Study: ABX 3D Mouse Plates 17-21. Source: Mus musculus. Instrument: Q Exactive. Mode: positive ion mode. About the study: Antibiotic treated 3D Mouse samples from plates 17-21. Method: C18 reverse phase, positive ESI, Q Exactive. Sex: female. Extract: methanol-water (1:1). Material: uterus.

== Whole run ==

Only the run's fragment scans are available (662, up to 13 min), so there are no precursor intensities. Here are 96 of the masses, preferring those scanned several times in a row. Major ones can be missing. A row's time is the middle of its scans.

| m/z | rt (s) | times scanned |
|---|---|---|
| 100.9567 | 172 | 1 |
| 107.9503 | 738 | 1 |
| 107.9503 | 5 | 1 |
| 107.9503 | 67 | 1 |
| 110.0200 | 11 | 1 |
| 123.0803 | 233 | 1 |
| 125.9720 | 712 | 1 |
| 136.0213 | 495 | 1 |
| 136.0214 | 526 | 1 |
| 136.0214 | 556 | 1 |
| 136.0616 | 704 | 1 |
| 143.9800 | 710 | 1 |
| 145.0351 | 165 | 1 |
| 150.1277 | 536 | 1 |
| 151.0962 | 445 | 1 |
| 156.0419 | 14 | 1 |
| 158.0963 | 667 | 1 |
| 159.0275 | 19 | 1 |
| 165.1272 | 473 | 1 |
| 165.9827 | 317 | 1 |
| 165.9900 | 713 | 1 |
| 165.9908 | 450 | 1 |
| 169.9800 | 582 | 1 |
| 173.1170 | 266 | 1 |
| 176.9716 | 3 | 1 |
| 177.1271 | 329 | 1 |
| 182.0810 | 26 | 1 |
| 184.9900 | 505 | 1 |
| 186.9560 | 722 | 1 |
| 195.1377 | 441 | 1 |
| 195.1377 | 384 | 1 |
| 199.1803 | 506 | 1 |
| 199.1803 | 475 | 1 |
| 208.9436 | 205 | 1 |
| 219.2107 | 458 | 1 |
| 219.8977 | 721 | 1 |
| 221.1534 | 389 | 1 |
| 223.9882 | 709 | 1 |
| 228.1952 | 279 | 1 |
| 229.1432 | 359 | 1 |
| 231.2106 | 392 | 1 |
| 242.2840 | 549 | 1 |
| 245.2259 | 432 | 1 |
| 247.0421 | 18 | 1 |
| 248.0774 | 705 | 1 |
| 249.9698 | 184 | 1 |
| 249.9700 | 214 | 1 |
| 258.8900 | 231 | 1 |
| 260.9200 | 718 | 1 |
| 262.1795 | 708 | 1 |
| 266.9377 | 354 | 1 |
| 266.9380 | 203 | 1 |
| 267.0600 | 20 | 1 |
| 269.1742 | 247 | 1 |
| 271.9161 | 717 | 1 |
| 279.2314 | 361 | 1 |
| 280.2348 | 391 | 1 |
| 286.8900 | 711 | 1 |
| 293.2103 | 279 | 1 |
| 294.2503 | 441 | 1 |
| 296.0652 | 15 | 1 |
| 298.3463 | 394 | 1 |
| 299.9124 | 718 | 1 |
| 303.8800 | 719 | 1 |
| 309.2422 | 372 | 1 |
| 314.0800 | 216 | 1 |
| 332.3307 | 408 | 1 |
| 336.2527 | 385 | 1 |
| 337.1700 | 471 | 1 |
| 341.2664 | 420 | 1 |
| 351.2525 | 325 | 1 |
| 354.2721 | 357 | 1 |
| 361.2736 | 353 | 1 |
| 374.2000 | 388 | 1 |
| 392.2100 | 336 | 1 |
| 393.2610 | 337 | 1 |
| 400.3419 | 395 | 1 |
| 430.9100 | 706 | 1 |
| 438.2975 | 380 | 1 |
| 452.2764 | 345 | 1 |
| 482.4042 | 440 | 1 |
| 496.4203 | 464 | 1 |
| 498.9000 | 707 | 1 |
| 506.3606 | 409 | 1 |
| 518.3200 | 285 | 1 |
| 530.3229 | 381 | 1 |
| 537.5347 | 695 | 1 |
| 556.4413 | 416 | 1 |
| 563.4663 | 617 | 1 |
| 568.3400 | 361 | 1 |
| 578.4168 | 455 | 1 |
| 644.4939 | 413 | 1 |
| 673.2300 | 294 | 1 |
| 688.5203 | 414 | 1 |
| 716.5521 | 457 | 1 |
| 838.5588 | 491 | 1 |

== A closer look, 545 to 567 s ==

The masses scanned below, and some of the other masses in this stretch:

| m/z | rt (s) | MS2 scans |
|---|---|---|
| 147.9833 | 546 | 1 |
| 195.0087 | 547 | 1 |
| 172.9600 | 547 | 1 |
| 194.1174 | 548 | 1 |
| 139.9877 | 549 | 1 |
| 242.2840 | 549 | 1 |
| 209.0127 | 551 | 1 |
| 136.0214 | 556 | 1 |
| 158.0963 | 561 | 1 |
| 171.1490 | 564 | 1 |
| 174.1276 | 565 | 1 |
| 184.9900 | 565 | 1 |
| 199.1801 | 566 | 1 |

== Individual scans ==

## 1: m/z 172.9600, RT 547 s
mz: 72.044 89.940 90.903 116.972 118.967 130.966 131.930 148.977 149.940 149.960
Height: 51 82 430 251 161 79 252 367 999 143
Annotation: Likely inorganic or metal-containing ion. (p = 0.80)

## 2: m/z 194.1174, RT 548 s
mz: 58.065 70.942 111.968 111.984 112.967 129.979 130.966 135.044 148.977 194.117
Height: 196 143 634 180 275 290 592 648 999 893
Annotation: Ion C11H16NO2+, likely [M]+ of C11H16NO2; structure open. Much of the strong signal is not assigned to this ion.

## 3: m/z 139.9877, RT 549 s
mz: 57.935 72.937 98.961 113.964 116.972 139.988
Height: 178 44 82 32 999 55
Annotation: Likely inorganic or metal-containing ion. (p = 0.80)

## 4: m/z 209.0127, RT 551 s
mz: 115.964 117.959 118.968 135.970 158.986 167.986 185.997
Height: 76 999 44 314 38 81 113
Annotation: Likely inorganic or metal-containing ion. (p = 0.80)

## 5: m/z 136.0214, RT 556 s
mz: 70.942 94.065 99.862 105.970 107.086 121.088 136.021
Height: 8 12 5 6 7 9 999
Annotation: Composition C7H6NS+; not identified further. This scan alone may not settle the call.

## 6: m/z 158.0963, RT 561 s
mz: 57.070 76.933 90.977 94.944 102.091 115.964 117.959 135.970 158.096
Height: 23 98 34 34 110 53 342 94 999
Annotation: Likely inorganic or metal-containing ion. (p = 0.80)

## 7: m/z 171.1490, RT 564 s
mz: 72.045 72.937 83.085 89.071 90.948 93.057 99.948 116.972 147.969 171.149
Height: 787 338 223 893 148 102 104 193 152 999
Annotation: Tentatively 3-Cyclohexyl-1,1-dimethylurea, CN(C)C(=O)NC1CCCCC1 (C9H18N2O, [M+H]+). (p = 0.58).
Peak formulas, by exact mass:
72.045 = C3H6NO+
83.085 = C6H11+
89.071 = C3H9N2O+
93.057 = C6H7N+•
171.149 = C9H19N2O+ (precursor)
Chance of each structure for C9H18N2O [M+H]+:
3-Cyclohexyl-1,1-dimethylurea, CN(C)C(=O)NC1CCCCC1, p=0.58
none of these, p=0.42

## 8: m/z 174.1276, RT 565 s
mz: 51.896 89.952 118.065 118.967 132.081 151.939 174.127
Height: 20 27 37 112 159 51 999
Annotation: Ion C12H16N+, likely [M+H]+ of C12H15N; structure open.

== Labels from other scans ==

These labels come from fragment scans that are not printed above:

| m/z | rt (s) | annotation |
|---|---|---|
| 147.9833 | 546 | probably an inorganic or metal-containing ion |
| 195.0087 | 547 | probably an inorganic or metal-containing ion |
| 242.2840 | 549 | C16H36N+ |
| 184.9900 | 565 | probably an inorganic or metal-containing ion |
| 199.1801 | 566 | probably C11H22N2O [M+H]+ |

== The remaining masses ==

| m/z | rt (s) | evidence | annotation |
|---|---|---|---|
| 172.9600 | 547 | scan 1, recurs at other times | probably an inorganic or metal-containing ion (perhaps background, or a peak's tail) |
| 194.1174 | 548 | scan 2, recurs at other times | probably C11H16NO2 [M]+ (the spectrum may be mixed) (perhaps background, or a peak's tail) |
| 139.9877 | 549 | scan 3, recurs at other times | probably an inorganic or metal-containing ion (perhaps background, or a peak's tail) |
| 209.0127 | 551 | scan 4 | probably an inorganic or metal-containing ion |
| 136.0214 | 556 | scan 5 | probably C7H6NS+ |
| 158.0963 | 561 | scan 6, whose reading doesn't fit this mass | no label |
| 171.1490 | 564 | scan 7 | tentatively 3-Cyclohexyl-1,1-dimethylurea, C9H18N2O [M+H]+ |
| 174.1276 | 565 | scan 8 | probably C12H15N [M+H]+ |